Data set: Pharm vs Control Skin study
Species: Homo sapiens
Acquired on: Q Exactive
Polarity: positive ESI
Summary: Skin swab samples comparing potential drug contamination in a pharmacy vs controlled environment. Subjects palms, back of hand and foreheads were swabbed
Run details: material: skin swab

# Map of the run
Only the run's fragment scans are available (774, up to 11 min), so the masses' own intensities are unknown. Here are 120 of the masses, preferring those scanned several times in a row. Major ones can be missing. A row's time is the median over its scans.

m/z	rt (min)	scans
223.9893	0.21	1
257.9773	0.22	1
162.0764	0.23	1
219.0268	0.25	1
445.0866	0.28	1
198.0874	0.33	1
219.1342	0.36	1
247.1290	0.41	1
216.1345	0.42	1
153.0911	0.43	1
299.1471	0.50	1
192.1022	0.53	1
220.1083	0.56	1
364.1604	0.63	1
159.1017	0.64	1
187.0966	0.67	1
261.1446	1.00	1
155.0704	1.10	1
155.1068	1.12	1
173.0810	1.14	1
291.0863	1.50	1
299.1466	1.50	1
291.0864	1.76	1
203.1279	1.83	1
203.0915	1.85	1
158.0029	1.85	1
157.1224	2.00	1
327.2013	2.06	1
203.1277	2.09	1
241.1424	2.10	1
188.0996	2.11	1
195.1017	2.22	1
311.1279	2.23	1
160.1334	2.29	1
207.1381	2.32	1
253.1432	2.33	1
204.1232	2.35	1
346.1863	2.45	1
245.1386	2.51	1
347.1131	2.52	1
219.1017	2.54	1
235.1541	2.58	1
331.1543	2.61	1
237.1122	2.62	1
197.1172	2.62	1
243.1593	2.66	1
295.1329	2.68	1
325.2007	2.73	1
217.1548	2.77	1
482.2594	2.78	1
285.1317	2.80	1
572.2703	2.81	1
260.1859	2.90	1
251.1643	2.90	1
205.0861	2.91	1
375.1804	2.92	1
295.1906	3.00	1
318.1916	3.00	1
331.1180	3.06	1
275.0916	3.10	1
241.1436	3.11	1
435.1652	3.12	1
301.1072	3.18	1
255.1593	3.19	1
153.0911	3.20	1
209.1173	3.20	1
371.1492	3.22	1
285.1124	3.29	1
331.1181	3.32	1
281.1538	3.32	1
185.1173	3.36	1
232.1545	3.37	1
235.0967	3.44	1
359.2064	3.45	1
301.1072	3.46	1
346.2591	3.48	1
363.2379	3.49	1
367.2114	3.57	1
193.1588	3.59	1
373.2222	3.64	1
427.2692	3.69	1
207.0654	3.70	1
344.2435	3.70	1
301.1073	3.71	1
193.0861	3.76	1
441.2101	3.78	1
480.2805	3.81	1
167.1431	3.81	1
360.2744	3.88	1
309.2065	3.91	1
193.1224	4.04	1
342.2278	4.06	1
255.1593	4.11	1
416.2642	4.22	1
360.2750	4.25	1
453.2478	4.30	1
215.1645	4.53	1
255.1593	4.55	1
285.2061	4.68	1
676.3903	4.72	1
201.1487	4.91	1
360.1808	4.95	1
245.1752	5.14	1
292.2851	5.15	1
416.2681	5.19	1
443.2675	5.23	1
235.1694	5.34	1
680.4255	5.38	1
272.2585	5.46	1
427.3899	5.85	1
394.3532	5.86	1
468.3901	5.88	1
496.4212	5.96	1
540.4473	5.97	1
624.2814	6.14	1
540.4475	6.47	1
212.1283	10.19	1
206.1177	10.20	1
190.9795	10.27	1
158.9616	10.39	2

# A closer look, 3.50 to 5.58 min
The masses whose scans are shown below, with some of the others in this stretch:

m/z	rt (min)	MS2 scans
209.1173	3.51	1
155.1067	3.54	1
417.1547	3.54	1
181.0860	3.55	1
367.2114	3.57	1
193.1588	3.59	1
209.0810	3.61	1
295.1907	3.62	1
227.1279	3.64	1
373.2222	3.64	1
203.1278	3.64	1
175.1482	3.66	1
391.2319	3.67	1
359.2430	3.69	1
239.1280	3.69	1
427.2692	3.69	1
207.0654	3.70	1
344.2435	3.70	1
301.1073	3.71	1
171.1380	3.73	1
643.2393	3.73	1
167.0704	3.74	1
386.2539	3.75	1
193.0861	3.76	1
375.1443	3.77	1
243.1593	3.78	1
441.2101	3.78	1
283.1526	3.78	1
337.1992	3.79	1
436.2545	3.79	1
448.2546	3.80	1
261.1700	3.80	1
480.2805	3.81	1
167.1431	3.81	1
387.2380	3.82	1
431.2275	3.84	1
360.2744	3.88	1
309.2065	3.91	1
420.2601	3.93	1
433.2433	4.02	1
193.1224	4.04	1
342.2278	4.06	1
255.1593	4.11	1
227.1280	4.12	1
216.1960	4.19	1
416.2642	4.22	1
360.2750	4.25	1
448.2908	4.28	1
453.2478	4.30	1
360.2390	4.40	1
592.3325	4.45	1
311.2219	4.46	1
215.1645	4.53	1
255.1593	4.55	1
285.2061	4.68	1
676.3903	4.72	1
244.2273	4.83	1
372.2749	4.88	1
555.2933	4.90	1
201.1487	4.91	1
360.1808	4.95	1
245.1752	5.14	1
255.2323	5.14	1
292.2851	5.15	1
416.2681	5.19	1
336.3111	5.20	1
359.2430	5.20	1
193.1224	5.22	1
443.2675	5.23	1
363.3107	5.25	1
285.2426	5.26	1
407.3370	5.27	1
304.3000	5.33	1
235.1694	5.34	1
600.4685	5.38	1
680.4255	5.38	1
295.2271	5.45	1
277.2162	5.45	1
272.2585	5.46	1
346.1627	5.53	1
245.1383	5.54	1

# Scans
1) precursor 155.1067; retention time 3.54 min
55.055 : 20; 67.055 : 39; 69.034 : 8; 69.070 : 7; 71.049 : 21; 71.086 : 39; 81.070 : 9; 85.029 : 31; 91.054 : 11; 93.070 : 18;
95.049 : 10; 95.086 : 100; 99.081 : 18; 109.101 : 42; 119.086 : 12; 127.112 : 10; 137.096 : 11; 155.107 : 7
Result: Ion formula C9H15O2+; adduct and structure open. Confidence 1.00.
Assigned peaks:
m/z 155.107 precursor
m/z 137.096 C9H13O+ loss of H2O
m/z 127.112 C8H15O+ loss of CO
m/z 119.086 C9H11+ loss of 2 H2O
m/z 109.101 C8H13+ loss of CH2O2
m/z 99.081 C6H11O+ loss of C3H4O
m/z 95.086 C7H11+ loss of C2H4O2
m/z 95.049 C6H7O+ loss of C3H8O
m/z 93.070 C7H9+ loss of C2H6O2
m/z 91.054 C7H7+
m/z 85.029 C4H5O2+ loss of C5H10
m/z 81.070 C6H9+ loss of C3H6O2
m/z 71.086 C5H11+ loss of C4H4O2
m/z 71.049 C4H7O+ loss of C5H8O
m/z 69.070 C5H9+ loss of C4H6O2
m/z 69.034 C4H5O+ loss of C5H10O
m/z 67.055 C5H7+ loss of C4H8O2
m/z 55.055 C4H7+ loss of C5H8O2

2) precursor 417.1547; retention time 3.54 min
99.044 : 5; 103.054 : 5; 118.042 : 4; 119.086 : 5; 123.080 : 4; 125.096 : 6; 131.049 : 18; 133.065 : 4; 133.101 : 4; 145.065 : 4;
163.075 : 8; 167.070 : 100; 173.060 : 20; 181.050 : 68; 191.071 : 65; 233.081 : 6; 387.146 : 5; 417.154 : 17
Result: Ion formula C22H25O8+; adduct and structure open. Confidence 0.97.
Assigned peaks:
m/z 417.154 precursor
m/z 233.081 C13H13O4+ loss of C9H12O4
m/z 191.071 C11H11O3+
m/z 181.050 C9H9O4+
m/z 173.060 C11H9O2+
m/z 167.070 C9H11O3+
m/z 163.075 C10H11O2+
m/z 145.065 C10H9O+
m/z 131.049 C9H7O+
m/z 125.096 C8H13O+
m/z 123.080 C8H11O+
m/z 119.086 C9H11+
m/z 103.054 C8H7+
m/z 99.044 C5H7O2+

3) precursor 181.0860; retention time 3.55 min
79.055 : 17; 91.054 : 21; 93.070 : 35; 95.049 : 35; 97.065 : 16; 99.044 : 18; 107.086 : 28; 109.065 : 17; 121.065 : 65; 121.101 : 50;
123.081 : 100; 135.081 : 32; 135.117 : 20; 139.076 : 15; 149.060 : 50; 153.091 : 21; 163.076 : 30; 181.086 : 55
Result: Ion formula C10H13O3+; adduct and structure open. Confidence 1.00.
Assigned peaks:
m/z 181.086 precursor
m/z 163.076 C10H11O2+ loss of H2O
m/z 153.091 C9H13O2+ loss of CO
m/z 149.060 C9H9O2+ loss of CH4O
m/z 139.076 C8H11O2+ loss of C2H2O
m/z 135.081 C9H11O+ loss of CH2O2
m/z 123.081 C8H11O+ loss of C2H2O2
m/z 121.065 C8H9O+ loss of C2H4O2
m/z 109.065 C7H9O+ loss of C3H4O2
m/z 107.086 C8H11+ loss of C2H2O3
m/z 99.044 C5H7O2+ loss of C5H6O
m/z 97.065 C6H9O+ loss of C4H4O2
m/z 95.049 C6H7O+ loss of C4H6O2
m/z 93.070 C7H9+ loss of C3H4O3
m/z 91.054 C7H7+ loss of C3H6O3
m/z 79.055 C6H7+ loss of C4H6O3

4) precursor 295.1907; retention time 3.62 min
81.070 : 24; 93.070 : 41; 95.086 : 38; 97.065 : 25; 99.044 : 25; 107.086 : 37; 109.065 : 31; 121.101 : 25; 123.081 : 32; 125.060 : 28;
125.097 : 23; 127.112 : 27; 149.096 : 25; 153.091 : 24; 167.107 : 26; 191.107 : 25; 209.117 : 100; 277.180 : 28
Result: Likely formula C17H26O4 ([M+H]+, ion C17H27O4+). Confidence 0.87.
Assigned peaks:
m/z 277.180 C17H25O3+ loss of H2O
m/z 209.117 C12H17O3+ loss of C5H10O
m/z 191.107 C12H15O2+ loss of C5H12O2
m/z 167.107 C10H15O2+ loss of C7H12O2
m/z 153.091 C9H13O2+ loss of C8H14O2
m/z 149.096 C10H13O+ loss of C7H14O3
m/z 127.112 C8H15O+ loss of C9H12O3
m/z 125.097 C8H13O+ loss of C9H14O3
m/z 125.060 C7H9O2+ loss of C10H18O2
m/z 123.081 C8H11O+ loss of C9H16O3
m/z 121.101 C9H13+ loss of C8H14O4
m/z 109.065 C7H9O+ loss of C10H18O3
m/z 107.086 C8H11+ loss of C9H16O4
m/z 99.044 C5H7O2+ loss of C12H20O2
m/z 97.065 C6H9O+ loss of C11H18O3
m/z 95.086 C7H11+
m/z 93.070 C7H9+
m/z 81.070 C6H9+

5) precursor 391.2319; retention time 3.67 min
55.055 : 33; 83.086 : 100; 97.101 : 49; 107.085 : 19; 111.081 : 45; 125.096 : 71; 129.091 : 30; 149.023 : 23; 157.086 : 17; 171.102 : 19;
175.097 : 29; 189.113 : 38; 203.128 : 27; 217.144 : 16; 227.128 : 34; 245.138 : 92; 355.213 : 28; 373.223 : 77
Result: Tentative composition C19H35O8+.
Assigned peaks:
m/z 373.223 C19H33O7+ loss of H2O
m/z 245.138 C12H21O5+ loss of C7H14O3
m/z 227.128 C12H19O4+ loss of C7H16O4
m/z 217.144 C11H21O4+ loss of C8H14O4
m/z 203.128 C10H19O4+ loss of C9H16O4
m/z 189.113 C9H17O4+
m/z 175.097 C8H15O4+
m/z 171.102 C9H15O3+
m/z 157.086 C8H13O3+
m/z 149.023 C8H5O3+
m/z 129.091 C7H13O2+
m/z 125.096 C8H13O+
m/z 111.081 C7H11O+
m/z 107.085 C8H11+
m/z 97.101 C7H13+
m/z 83.086 C6H11+
m/z 55.055 C4H7+

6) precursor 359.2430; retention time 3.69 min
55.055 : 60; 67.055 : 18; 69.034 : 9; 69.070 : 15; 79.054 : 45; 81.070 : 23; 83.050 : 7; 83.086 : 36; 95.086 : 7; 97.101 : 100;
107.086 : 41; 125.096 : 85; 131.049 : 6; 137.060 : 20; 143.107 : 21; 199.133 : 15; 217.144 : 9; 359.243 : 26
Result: Tentative composition C19H35O6+. This ion alone may not settle the call. Confidence 0.79.
Assigned peaks:
m/z 359.243 precursor
m/z 217.144 C11H21O4+ loss of C8H14O2
m/z 199.133 C11H19O3+ loss of C8H16O3
m/z 143.107 C8H15O2+
m/z 137.060 C8H9O2+
m/z 131.049 C9H7O+
m/z 125.096 C8H13O+
m/z 107.086 C8H11+
m/z 97.101 C7H13+
m/z 95.086 C7H11+
m/z 83.086 C6H11+
m/z 83.050 C5H7O+
m/z 81.070 C6H9+
m/z 79.054 C6H7+
m/z 69.070 C5H9+
m/z 69.034 C4H5O+
m/z 67.055 C5H7+
m/z 55.055 C4H7+

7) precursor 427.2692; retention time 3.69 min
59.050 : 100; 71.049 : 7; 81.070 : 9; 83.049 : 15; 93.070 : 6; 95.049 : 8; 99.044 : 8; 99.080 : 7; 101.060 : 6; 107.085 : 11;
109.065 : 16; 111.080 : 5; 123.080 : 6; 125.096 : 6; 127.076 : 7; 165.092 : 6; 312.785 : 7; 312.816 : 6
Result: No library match. Candidate ion formulas, none certain: C23H39O7+ 0.84. Assuming C23H39O7+: assigned product ions: 165.092 C10H13O2+, 127.076 C7H11O2+, 125.096 C8H13O+, 123.080 C8H11O+, 111.080 C7H11O+, 109.065 C7H9O+, 107.085 C8H11+, 101.060 C5H9O2+, 99.080 C6H11O+, 99.044 C5H7O2+, 95.049 C6H7O+, 93.070 C7H9+, 83.049 C5H7O+, 81.070 C6H9+, 71.049 C4H7O+, 59.050 C3H7O+.

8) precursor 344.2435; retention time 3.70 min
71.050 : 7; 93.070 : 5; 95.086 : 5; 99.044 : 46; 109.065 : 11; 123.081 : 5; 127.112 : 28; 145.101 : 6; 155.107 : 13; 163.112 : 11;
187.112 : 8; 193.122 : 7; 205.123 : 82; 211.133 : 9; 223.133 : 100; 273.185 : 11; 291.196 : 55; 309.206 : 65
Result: Likely formula C18H30O5 ([M+NH4]+, ion C18H34NO5+). Confidence 0.89.
Assigned peaks:
m/z 309.206 C18H29O4+ loss of H2O + NH3
m/z 291.196 C18H27O3+ loss of 2 H2O + NH3
m/z 273.185 C18H25O2+
m/z 211.133 C12H19O3+ loss of C6H15NO2
m/z 187.112 C13H15O+
m/z 163.112 C11H15O+
m/z 155.107 C9H15O2+ loss of C9H19NO3
m/z 145.101 C11H13+
m/z 127.112 C8H15O+
m/z 123.081 C8H11O+
m/z 109.065 C7H9O+
m/z 99.044 C5H7O2+
m/z 95.086 C7H11+
m/z 93.070 C7H9+
m/z 71.050 C4H7O+

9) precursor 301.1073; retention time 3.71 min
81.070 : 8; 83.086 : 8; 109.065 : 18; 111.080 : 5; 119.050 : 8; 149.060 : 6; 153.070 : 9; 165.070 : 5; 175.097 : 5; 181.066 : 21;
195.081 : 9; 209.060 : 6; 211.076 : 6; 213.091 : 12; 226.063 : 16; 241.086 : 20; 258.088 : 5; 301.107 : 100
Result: Likely formula C17H16O5 ([M+H]+, ion C17H17O5+). Confidence 0.76.
Assigned peaks:
m/z 301.107 precursor
m/z 258.088 C15H14O4+•
m/z 241.086 C15H13O3+ loss of C2H4O2
m/z 226.063 C14H10O3+•
m/z 213.091 C14H13O2+ loss of C3H4O3
m/z 211.076 C14H11O2+ loss of C3H6O3
m/z 209.060 C14H9O2+ loss of C3H8O3
m/z 195.081 C14H11O+ loss of C3H6O4
m/z 181.066 C13H9O+ loss of C4H8O4
m/z 165.070 C13H9+ loss of C4H8O5
m/z 153.070 C12H9+ loss of C5H8O5
m/z 149.060 C9H9O2+ loss of C8H8O3
m/z 119.050 C8H7O+ loss of C9H10O4
m/z 111.080 C7H11O+ loss of C10H6O4
m/z 109.065 C7H9O+ loss of C10H8O4
m/z 83.086 C6H11+
m/z 81.070 C6H9+
Ranked candidates for C17H16O5 [M+H]+:
COc1cc(C=Cc2cc(C=O)c(O)c(OC)c2)ccc1O: 11%
COc1cc(C=Cc2cc(C=O)cc(OC)c2O)ccc1O (in silico): 3%
other: 86%

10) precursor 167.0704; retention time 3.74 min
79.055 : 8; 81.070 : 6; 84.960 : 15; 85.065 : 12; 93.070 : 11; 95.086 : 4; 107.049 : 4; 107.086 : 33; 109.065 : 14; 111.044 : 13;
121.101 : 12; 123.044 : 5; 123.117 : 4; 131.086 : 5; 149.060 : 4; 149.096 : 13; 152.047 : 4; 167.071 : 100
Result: Likely formula C9H10O3 ([M+H]+, ion C9H11O3+). Confidence 0.83.
Assigned peaks:
m/z 167.071 precursor
m/z 152.047 C8H8O3+•
m/z 149.060 C9H9O2+ loss of H2O
m/z 123.044 C7H7O2+ loss of C2H4O
m/z 111.044 C6H7O2+ loss of C3H4O
m/z 109.065 C7H9O+ loss of C2H2O2
m/z 107.049 C7H7O+ loss of C2H4O2
m/z 95.086 C7H11+ loss of C2O3
m/z 93.070 C7H9+ loss of C2H2O3
m/z 85.065 C5H9O+ loss of C4H2O2
m/z 81.070 C6H9+ loss of C3H2O3
m/z 79.055 C6H7+ loss of C3H4O3

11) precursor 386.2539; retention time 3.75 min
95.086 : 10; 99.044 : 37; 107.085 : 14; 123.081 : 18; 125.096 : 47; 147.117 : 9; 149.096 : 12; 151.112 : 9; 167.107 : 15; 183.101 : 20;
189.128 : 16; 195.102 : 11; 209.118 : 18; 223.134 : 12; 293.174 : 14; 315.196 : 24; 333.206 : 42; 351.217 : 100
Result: Tentative composition C20H36NO6+. Confidence 0.85.
Assigned peaks:
m/z 351.217 C20H31O5+ loss of H2O + NH3
m/z 333.206 C20H29O4+ loss of 2 H2O + NH3
m/z 315.196 C20H27O3+
m/z 223.134 C13H19O3+ loss of C7H17NO3
m/z 209.118 C12H17O3+ loss of C8H19NO3
m/z 195.102 C11H15O3+ loss of C9H21NO3
m/z 189.128 C13H17O+
m/z 183.101 C10H15O3+
m/z 167.107 C10H15O2+
m/z 151.112 C10H15O+
m/z 149.096 C10H13O+
m/z 147.117 C11H15+
m/z 125.096 C8H13O+
m/z 123.081 C8H11O+
m/z 107.085 C8H11+
m/z 99.044 C5H7O2+
m/z 95.086 C7H11+

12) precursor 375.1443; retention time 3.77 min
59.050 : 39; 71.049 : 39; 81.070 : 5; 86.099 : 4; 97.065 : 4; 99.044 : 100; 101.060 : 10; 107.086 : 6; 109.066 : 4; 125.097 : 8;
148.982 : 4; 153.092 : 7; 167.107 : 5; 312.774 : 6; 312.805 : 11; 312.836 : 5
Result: Tentative composition C20H23O7+. Confidence 0.85.
Assigned peaks:
m/z 167.107 C10H15O2+
m/z 153.092 C9H13O2+
m/z 125.097 C8H13O+
m/z 109.066 C7H9O+
m/z 107.086 C8H11+
m/z 101.060 C5H9O2+
m/z 99.044 C5H7O2+
m/z 97.065 C6H9O+
m/z 81.070 C6H9+
m/z 71.049 C4H7O+
m/z 59.050 C3H7O+

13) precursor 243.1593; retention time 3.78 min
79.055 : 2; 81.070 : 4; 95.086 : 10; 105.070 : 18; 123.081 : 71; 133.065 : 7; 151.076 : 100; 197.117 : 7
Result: Likely formula C13H22O4 ([M+H]+, ion C13H23O4+). Some main peaks are unassigned, so the spectrum may be mixed.

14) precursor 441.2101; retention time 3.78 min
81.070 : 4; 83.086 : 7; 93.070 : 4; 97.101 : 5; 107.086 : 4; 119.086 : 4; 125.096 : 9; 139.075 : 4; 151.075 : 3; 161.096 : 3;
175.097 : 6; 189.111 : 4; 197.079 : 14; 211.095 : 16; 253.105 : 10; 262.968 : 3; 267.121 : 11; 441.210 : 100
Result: Tentative composition C20H34NaO9+.
Assigned peaks:
m/z 441.210 precursor
m/z 267.121 C12H20NaO5+ loss of C8H14O4
m/z 253.105 C11H18NaO5+ loss of C9H16O4
m/z 211.095 C9H16NaO4+
m/z 197.079 C8H14NaO4+
m/z 189.111 C9H17O4+
m/z 175.097 C8H15O4+
m/z 161.096 C11H13O+
m/z 151.075 C9H11O2+
m/z 139.075 C8H11O2+
m/z 125.096 C8H13O+
m/z 119.086 C9H11+
m/z 107.086 C8H11+
m/z 97.101 C7H13+
m/z 93.070 C7H9+
m/z 83.086 C6H11+
m/z 81.070 C6H9+

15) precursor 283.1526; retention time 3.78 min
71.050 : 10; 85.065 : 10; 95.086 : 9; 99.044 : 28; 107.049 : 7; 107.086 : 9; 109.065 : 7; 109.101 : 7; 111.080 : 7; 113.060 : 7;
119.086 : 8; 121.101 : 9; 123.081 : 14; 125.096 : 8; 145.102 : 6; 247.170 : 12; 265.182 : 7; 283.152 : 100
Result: Likely formula C13H24O5 ([M+Na]+, ion C13H24NaO5+). This ion alone may not settle the call. Confidence 0.79.
Assigned peaks:
m/z 283.152 precursor
m/z 145.102 C11H13+
m/z 125.096 C8H13O+ loss of C5H11NaO4
m/z 123.081 C8H11O+
m/z 121.101 C9H13+
m/z 119.086 C9H11+
m/z 113.060 C6H9O2+ loss of C7H15NaO3
m/z 111.080 C7H11O+ loss of C6H13NaO4
m/z 109.101 C8H13+ loss of C5H11NaO5
m/z 109.065 C7H9O+
m/z 107.086 C8H11+
m/z 107.049 C7H7O+
m/z 99.044 C5H7O2+ loss of C8H17NaO3
m/z 95.086 C7H11+ loss of C6H13NaO5
m/z 85.065 C5H9O+ loss of C8H15NaO4
m/z 71.050 C4H7O+

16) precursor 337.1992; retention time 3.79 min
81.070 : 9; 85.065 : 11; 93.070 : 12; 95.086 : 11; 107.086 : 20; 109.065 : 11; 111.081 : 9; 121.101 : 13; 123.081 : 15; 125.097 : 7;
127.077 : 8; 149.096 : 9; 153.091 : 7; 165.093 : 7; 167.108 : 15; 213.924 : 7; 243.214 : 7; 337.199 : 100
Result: Tentative composition C17H30NaO5+. This ion alone may not settle the call. Confidence 0.68.
Assigned peaks:
m/z 337.199 precursor
m/z 153.091 C9H13O2+ loss of C8H17NaO3
m/z 149.096 C10H13O+
m/z 125.097 C8H13O+
m/z 123.081 C8H11O+
m/z 121.101 C9H13+
m/z 111.081 C7H11O+
m/z 109.065 C7H9O+
m/z 107.086 C8H11+
m/z 95.086 C7H11+
m/z 93.070 C7H9+
m/z 85.065 C5H9O+
m/z 81.070 C6H9+

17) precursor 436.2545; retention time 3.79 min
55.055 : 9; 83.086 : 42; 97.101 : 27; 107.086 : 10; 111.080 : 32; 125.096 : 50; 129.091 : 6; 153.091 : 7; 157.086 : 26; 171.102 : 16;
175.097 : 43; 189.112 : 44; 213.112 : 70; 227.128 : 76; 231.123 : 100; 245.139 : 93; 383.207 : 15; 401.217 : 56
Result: Tentative composition C20H38NO9+.
Assigned peaks:
m/z 401.217 C20H33O8+ loss of H2O + NH3
m/z 383.207 C20H31O7+ loss of 2 H2O + NH3
m/z 245.139 C12H21O5+ loss of C8H17NO4
m/z 231.123 C11H19O5+
m/z 227.128 C12H19O4+
m/z 213.112 C11H17O4+
m/z 189.112 C9H17O4+
m/z 175.097 C8H15O4+
m/z 171.102 C9H15O3+
m/z 157.086 C8H13O3+
m/z 153.091 C9H13O2+
m/z 129.091 C7H13O2+
m/z 125.096 C8H13O+
m/z 111.080 C7H11O+
m/z 107.086 C8H11+
m/z 97.101 C7H13+
m/z 83.086 C6H11+
m/z 55.055 C4H7+

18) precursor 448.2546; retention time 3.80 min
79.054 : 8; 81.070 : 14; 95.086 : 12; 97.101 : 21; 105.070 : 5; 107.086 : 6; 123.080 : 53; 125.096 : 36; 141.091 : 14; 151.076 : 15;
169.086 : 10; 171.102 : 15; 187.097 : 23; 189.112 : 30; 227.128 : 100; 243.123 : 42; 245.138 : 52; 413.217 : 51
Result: Tentative composition C21H38NO9+.
Assigned peaks:
m/z 413.217 C21H33O8+ loss of H2O + NH3
m/z 245.138 C12H21O5+
m/z 243.123 C12H19O5+
m/z 227.128 C12H19O4+
m/z 189.112 C9H17O4+
m/z 187.097 C9H15O4+
m/z 171.102 C9H15O3+
m/z 169.086 C9H13O3+
m/z 151.076 C9H11O2+
m/z 141.091 C8H13O2+
m/z 125.096 C8H13O+
m/z 123.080 C8H11O+
m/z 107.086 C8H11+
m/z 105.070 C8H9+
m/z 97.101 C7H13+
m/z 95.086 C7H11+
m/z 81.070 C6H9+
m/z 79.054 C6H7+

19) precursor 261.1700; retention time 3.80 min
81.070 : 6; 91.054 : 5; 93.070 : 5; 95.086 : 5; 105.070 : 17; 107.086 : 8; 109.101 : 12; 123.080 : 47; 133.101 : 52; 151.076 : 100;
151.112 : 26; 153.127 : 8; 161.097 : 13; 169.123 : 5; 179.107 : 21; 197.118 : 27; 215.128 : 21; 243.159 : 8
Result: Likely formula C13H24O5 ([M+H]+, ion C13H25O5+). Confidence 0.86.
Assigned peaks:
m/z 243.159 C13H23O4+ loss of H2O
m/z 215.128 C11H19O4+ loss of C2H6O
m/z 197.118 C11H17O3+
m/z 179.107 C11H15O2+
m/z 169.123 C10H17O2+ loss of C3H8O3
m/z 161.097 C11H13O+
m/z 153.127 C10H17O+ loss of C3H8O4
m/z 151.112 C10H15O+
m/z 133.101 C10H13+
m/z 123.080 C8H11O+
m/z 109.101 C8H13+ loss of C5H12O5
m/z 107.086 C8H11+
m/z 105.070 C8H9+
m/z 95.086 C7H11+ loss of C6H14O5
m/z 93.070 C7H9+
m/z 91.054 C7H7+
m/z 81.070 C6H9+ loss of C7H16O5

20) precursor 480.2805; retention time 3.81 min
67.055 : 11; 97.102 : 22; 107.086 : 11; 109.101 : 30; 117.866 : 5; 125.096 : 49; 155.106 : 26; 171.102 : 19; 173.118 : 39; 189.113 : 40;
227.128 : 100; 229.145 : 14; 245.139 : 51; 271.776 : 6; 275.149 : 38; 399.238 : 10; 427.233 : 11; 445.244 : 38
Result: Tentative composition C22H42NO10+.
Assigned peaks:
m/z 445.244 C22H37O9+ loss of H2O + NH3
m/z 427.233 C22H35O8+ loss of 2 H2O + NH3
m/z 399.238 C21H35O7+
m/z 275.149 C13H23O6+
m/z 245.139 C12H21O5+
m/z 227.128 C12H19O4+
m/z 189.113 C9H17O4+
m/z 173.118 C9H17O3+
m/z 171.102 C9H15O3+
m/z 155.106 C9H15O2+
m/z 125.096 C8H13O+
m/z 109.101 C8H13+
m/z 107.086 C8H11+
m/z 97.102 C7H13+
m/z 67.055 C5H7+

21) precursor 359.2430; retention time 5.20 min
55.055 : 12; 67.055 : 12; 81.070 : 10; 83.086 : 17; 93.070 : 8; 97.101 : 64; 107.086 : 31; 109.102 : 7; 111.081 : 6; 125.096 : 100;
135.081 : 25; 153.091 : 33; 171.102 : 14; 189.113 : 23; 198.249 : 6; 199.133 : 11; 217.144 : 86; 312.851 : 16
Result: Likely formula C19H34O6 ([M+H]+, ion C19H35O6+). Confidence 0.96. Likely class: Fatty Acyls.
Assigned peaks:
m/z 217.144 C11H21O4+ loss of C8H14O2
m/z 199.133 C11H19O3+ loss of C8H16O3
m/z 189.113 C9H17O4+ loss of C10H18O2
m/z 171.102 C9H15O3+ loss of C10H20O3
m/z 153.091 C9H13O2+
m/z 135.081 C9H11O+
m/z 125.096 C8H13O+
m/z 111.081 C7H11O+
m/z 109.102 C8H13+
m/z 107.086 C8H11+
m/z 97.101 C7H13+
m/z 93.070 C7H9+
m/z 83.086 C6H11+
m/z 81.070 C6H9+
m/z 67.055 C5H7+
m/z 55.055 C4H7+
Ranked candidates for C19H34O6 [M+H]+:
CCOC(=O)CCCCCCCC(=O)OCCCCCCCC(=O)O (in silico): 15%
CCOC(=O)CCCCCCCOC(=O)CCCCCCCC(=O)O (in silico): 4%
other: 81%

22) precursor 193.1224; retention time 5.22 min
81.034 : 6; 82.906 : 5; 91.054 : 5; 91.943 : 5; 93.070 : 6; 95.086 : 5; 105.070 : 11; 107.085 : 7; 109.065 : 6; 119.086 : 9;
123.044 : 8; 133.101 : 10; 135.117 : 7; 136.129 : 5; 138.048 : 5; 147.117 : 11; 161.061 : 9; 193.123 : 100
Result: Ion formula C12H17O2+; adduct and structure open. Confidence 0.99.
Assigned peaks:
m/z 193.123 precursor
m/z 147.117 C11H15+ loss of CH2O2
m/z 135.117 C10H15+ loss of C2H2O2
m/z 133.101 C10H13+ loss of C2H4O2
m/z 123.044 C7H7O2+ loss of C5H10
m/z 119.086 C9H11+ loss of C3H6O2
m/z 109.065 C7H9O+ loss of C5H8O
m/z 107.085 C8H11+ loss of C4H6O2
m/z 105.070 C8H9+ loss of C4H8O2
m/z 95.086 C7H11+ loss of C5H6O2
m/z 93.070 C7H9+ loss of C5H8O2
m/z 91.054 C7H7+ loss of C5H10O2
m/z 81.034 C5H5O+ loss of C7H12O

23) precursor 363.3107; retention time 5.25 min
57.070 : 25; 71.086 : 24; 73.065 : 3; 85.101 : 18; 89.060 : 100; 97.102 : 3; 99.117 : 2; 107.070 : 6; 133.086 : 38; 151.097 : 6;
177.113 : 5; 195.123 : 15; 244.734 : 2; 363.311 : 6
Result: C20H42O5, seen as [M+H]+. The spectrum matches 3,6,9,12-Tetraoxatetracosan-1-ol, O(CCOCCO)CCOCCOCCCCCCCCCCCC (MSI level 2). Branching and double-bond position are not determined by this spectrum.
Assigned peaks:
m/z 363.311 precursor
m/z 195.123 C8H19O5+ loss of C12H24
m/z 151.097 C6H15O4+
m/z 107.070 C4H11O3+
m/z 99.117 C7H15+
m/z 97.102 C7H13+
m/z 85.101 C6H13+
m/z 73.065 C4H9O+
m/z 71.086 C5H11+
m/z 57.070 C4H9+

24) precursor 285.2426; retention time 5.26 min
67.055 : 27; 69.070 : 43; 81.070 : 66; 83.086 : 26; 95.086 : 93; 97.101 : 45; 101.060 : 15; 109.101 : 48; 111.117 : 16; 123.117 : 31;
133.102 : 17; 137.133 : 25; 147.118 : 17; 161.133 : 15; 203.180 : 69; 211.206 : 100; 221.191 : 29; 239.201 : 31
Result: Likely formula C17H32O3 ([M+H]+, ion C17H33O3+). Confidence 0.75.
Assigned peaks:
m/z 239.201 C15H27O2+ loss of C2H6O
m/z 221.191 C15H25O+
m/z 211.206 C14H27O+ loss of C3H6O2
m/z 203.180 C15H23+
m/z 147.118 C11H15+
m/z 137.133 C10H17+ loss of C7H16O3
m/z 133.102 C10H13+
m/z 123.117 C9H15+ loss of C8H18O3
m/z 111.117 C8H15+ loss of C9H18O3
m/z 109.101 C8H13+ loss of C9H20O3
m/z 101.060 C5H9O2+ loss of C12H24O
m/z 97.101 C7H13+ loss of C10H20O3
m/z 95.086 C7H11+ loss of C10H22O3
m/z 83.086 C6H11+
m/z 81.070 C6H9+
m/z 69.070 C5H9+
m/z 67.055 C5H7+

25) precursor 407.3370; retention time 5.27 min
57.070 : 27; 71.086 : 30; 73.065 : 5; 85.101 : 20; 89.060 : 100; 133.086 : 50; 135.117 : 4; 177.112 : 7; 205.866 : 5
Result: Neutral formula C22H46O6 ([M+H]+); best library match Laureth-5, SMILES CCCCCCCCCCCCOCCOCCOCCOCCOCCO. Branching and double-bond position are not determined by this spectrum.
Assigned peaks:
m/z 85.101 C6H13+
m/z 73.065 C4H9O+
m/z 71.086 C5H11+
m/z 57.070 C4H9+

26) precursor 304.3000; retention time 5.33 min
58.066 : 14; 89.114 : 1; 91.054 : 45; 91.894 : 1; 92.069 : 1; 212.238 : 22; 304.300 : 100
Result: Benzododecinium, CCCCCCCCCCCC[N+](C)(C)Cc1ccccc1 or a close isomer (C21H38N, [M]+). Confidence 0.97. Likely class: Benzene and substituted derivatives.
Assigned peaks:
m/z 304.300 precursor
m/z 212.238 C14H30N+ loss of C7H8
m/z 91.054 C7H7+
m/z 58.066 C3H8N+

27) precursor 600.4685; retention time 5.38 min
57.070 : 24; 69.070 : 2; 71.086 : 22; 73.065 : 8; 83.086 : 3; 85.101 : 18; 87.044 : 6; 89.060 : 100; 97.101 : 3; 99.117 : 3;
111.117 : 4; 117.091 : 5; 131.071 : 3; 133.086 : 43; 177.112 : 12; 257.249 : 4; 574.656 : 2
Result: [M+NH4]+, C30H62O10, CCCCCCCCCCCCOCCOCCOCCOCCOCCOCCOCCOCCOCCO, Polidocanol [level 2] Branching and double-bond position are not determined by this spectrum.
Assigned peaks:
m/z 177.112 C8H17O4+
m/z 133.086 C6H13O3+
m/z 131.071 C6H11O3+
m/z 117.091 C6H13O2+
m/z 111.117 C8H15+
m/z 99.117 C7H15+
m/z 97.101 C7H13+
m/z 89.060 C4H9O2+
m/z 87.044 C4H7O2+
m/z 85.101 C6H13+
m/z 83.086 C6H11+
m/z 73.065 C4H9O+
m/z 71.086 C5H11+
m/z 69.070 C5H9+
m/z 57.070 C4H9+

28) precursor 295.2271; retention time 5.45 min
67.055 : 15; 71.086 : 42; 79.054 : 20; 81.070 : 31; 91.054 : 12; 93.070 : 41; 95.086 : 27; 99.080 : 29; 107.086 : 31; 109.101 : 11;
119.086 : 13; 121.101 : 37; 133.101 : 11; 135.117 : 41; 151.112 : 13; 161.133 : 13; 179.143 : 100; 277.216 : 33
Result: Lipid FA 18:3;O (C18H30O3, [M+H]+), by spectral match. (fatty acid).
Assigned peaks:
m/z 277.216 C18H29O2+ loss of H2O
m/z 179.143 C12H19O+ loss of C6H12O2
m/z 161.133 C12H17+ loss of C6H14O3
m/z 151.112 C10H15O+ loss of C8H16O2
m/z 135.117 C10H15+ loss of C8H16O3
m/z 133.101 C10H13+ loss of C8H18O3
m/z 121.101 C9H13+ loss of C9H18O3
m/z 119.086 C9H11+ loss of C9H20O3
m/z 109.101 C8H13+ loss of C10H18O3
m/z 107.086 C8H11+ loss of C10H20O3
m/z 99.080 C6H11O+ loss of C12H20O2
m/z 95.086 C7H11+
m/z 93.070 C7H9+
m/z 91.054 C7H7+
m/z 81.070 C6H9+
m/z 79.054 C6H7+
m/z 71.086 C5H11+
m/z 67.055 C5H7+

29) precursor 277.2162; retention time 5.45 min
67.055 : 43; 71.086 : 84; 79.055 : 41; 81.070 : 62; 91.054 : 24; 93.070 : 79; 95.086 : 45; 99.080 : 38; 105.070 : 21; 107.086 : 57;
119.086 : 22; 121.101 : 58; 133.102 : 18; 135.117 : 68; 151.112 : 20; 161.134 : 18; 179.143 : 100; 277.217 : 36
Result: Elutes with scan 28, and the two masses fit one molecule, C18H30O3, as [M+H]+ there and [M+H-H2O]+ here. That would make the ion C18H29O2+.
Assigned peaks:
m/z 277.217 precursor
m/z 179.143 C12H19O+ loss of C6H10O
m/z 161.134 C12H17+ loss of C6H12O2
m/z 151.112 C10H15O+ loss of C8H14O
m/z 135.117 C10H15+ loss of C8H14O2
m/z 133.102 C10H13+ loss of C8H16O2
m/z 121.101 C9H13+ loss of C9H16O2
m/z 119.086 C9H11+ loss of C9H18O2
m/z 107.086 C8H11+ loss of C10H18O2
m/z 105.070 C8H9+ loss of C10H20O2
m/z 99.080 C6H11O+ loss of C12H18O
m/z 95.086 C7H11+ loss of C11H18O2
m/z 93.070 C7H9+ loss of C11H20O2
m/z 91.054 C7H7+ loss of C11H22O2
m/z 81.070 C6H9+ loss of C12H20O2
m/z 79.055 C6H7+ loss of C12H22O2
m/z 71.086 C5H11+
m/z 67.055 C5H7+

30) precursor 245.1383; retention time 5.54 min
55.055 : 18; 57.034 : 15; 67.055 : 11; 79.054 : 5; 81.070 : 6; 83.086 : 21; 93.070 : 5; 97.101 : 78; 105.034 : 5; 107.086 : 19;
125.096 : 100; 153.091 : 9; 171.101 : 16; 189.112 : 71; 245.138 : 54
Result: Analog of Diethyl 2-methyl-3-oxosuccinate (CCOC(=O)C(=O)C(C)C(=O)OCC); mass difference +42.0470, +C3H6. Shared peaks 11, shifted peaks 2. Likely C12H20O5, observed as [M+H]+. The formula is firmer than the structure.
Assigned peaks:
m/z 245.138 precursor
m/z 189.112 C9H17O4+ loss of C3H4O
m/z 171.101 C9H15O3+ loss of C3H6O2
m/z 153.091 C9H13O2+ loss of C3H8O3
m/z 125.096 C8H13O+ loss of C4H8O4
m/z 107.086 C8H11+ loss of C4H10O5
m/z 97.101 C7H13+ loss of C5H8O5
m/z 93.070 C7H9+ loss of C5H12O5
m/z 83.086 C6H11+ loss of C6H10O5
m/z 81.070 C6H9+ loss of C6H12O5
m/z 79.054 C6H7+ loss of C6H14O5
m/z 67.055 C5H7+ loss of C7H14O5
m/z 57.034 C3H5O+ loss of C9H16O4
m/z 55.055 C4H7+ loss of C8H14O5

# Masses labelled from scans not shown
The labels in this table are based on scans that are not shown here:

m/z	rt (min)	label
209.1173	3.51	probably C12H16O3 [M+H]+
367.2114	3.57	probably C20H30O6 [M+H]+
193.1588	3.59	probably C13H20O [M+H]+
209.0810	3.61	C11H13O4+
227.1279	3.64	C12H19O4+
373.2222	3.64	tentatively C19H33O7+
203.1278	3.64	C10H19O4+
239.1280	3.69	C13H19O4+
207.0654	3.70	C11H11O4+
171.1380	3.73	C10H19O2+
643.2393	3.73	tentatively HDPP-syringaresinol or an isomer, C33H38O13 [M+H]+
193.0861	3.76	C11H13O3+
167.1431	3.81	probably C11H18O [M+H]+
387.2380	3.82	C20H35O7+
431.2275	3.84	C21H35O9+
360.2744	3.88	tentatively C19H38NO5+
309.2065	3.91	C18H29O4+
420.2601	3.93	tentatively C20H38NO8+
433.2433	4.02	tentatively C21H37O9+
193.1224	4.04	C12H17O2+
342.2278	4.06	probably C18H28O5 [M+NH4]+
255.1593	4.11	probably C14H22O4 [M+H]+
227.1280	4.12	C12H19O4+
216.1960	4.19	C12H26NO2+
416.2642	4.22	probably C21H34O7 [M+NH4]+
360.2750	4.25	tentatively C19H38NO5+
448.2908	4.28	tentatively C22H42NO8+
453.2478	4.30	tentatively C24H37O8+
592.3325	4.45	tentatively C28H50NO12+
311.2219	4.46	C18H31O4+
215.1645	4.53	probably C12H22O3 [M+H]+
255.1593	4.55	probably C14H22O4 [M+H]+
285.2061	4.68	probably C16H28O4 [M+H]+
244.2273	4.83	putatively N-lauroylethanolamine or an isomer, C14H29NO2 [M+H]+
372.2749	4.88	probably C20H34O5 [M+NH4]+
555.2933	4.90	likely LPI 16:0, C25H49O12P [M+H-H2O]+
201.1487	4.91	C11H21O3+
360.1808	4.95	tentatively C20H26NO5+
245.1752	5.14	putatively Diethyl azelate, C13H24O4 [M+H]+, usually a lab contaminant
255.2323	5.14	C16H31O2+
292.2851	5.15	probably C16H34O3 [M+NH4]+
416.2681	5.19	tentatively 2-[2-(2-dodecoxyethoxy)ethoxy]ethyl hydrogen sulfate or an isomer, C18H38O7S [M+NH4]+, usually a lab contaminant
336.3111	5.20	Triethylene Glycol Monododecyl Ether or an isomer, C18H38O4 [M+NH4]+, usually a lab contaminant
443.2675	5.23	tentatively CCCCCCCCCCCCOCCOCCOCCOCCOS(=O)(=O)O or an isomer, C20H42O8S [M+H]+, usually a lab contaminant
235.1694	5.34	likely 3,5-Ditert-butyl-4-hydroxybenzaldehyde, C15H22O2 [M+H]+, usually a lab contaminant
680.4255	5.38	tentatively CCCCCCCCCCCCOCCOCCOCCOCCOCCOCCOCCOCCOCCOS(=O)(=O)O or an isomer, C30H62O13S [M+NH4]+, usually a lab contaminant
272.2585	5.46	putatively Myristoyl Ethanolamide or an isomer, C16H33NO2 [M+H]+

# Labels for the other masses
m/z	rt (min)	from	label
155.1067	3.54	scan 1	C9H15O2+
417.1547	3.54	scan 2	C22H25O8+
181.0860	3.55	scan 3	C10H13O3+
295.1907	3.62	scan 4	probably C17H26O4 [M+H]+
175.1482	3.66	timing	probably [M+H-H2O]+ of the molecule that gives 193.1588 (C13H20O)
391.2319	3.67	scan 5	tentatively C19H35O8+
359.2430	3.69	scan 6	tentatively C19H35O6+
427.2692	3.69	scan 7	unassigned
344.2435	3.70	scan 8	probably C18H30O5 [M+NH4]+
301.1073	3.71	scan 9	probably C17H16O5 [M+H]+
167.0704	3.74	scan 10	probably C9H10O3 [M+H]+
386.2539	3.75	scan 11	tentatively C20H36NO6+
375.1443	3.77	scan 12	tentatively C20H23O7+
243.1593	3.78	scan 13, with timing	probably [M+H-H2O]+ of the molecule that gives 261.1700 (C13H24O5)
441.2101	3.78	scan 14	tentatively C20H34NaO9+
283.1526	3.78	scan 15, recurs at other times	probably C13H24O5 [M+Na]+ (perhaps background, or a peak's tail)
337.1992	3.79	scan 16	tentatively C17H30NaO5+
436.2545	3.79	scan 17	tentatively C20H38NO9+
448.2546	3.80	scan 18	tentatively C21H38NO9+
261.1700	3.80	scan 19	probably C13H24O5 [M+H]+
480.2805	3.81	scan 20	tentatively C22H42NO10+
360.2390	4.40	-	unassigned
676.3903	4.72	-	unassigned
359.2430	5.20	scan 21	probably C19H34O6 [M+H]+
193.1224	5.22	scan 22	C12H17O2+
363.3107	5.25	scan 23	putatively 3,6,9,12-Tetraoxatetracosan-1-ol or an isomer, C20H42O5 [M+H]+, usually a lab contaminant
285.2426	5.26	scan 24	probably C17H32O3 [M+H]+
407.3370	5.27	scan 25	putatively Laureth-5 or an isomer, C22H46O6 [M+H]+, usually a lab contaminant
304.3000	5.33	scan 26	Benzododecinium or an isomer, C21H38N [M]+, usually a lab contaminant
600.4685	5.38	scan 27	putatively Polidocanol or an isomer, C30H62O10 [M+NH4]+, usually a lab contaminant
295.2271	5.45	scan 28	putatively FA 18:3;O, C18H30O3 [M+H]+
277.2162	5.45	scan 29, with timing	probably [M+H-H2O]+ of the molecule that gives 295.2271 (putatively FA 18:3;O)
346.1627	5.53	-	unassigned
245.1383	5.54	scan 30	probably C12H20O5 [M+H]+

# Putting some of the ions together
- At 3.59 min, 2 masses probably come from one molecule, C13H20O: 193.1588 [M+H]+ and 175.1482 [M+H-H2O]+.
- At 3.80 min, 2 masses probably come from one molecule, C13H24O5: 261.1700 [M+H]+ and 243.1593 [M+H-H2O]+.
- At 5.45 min, 2 masses probably come from one molecule, putatively FA 18:3;O (C18H30O3): 295.2271 [M+H]+ and 277.2162 [M+H-H2O]+.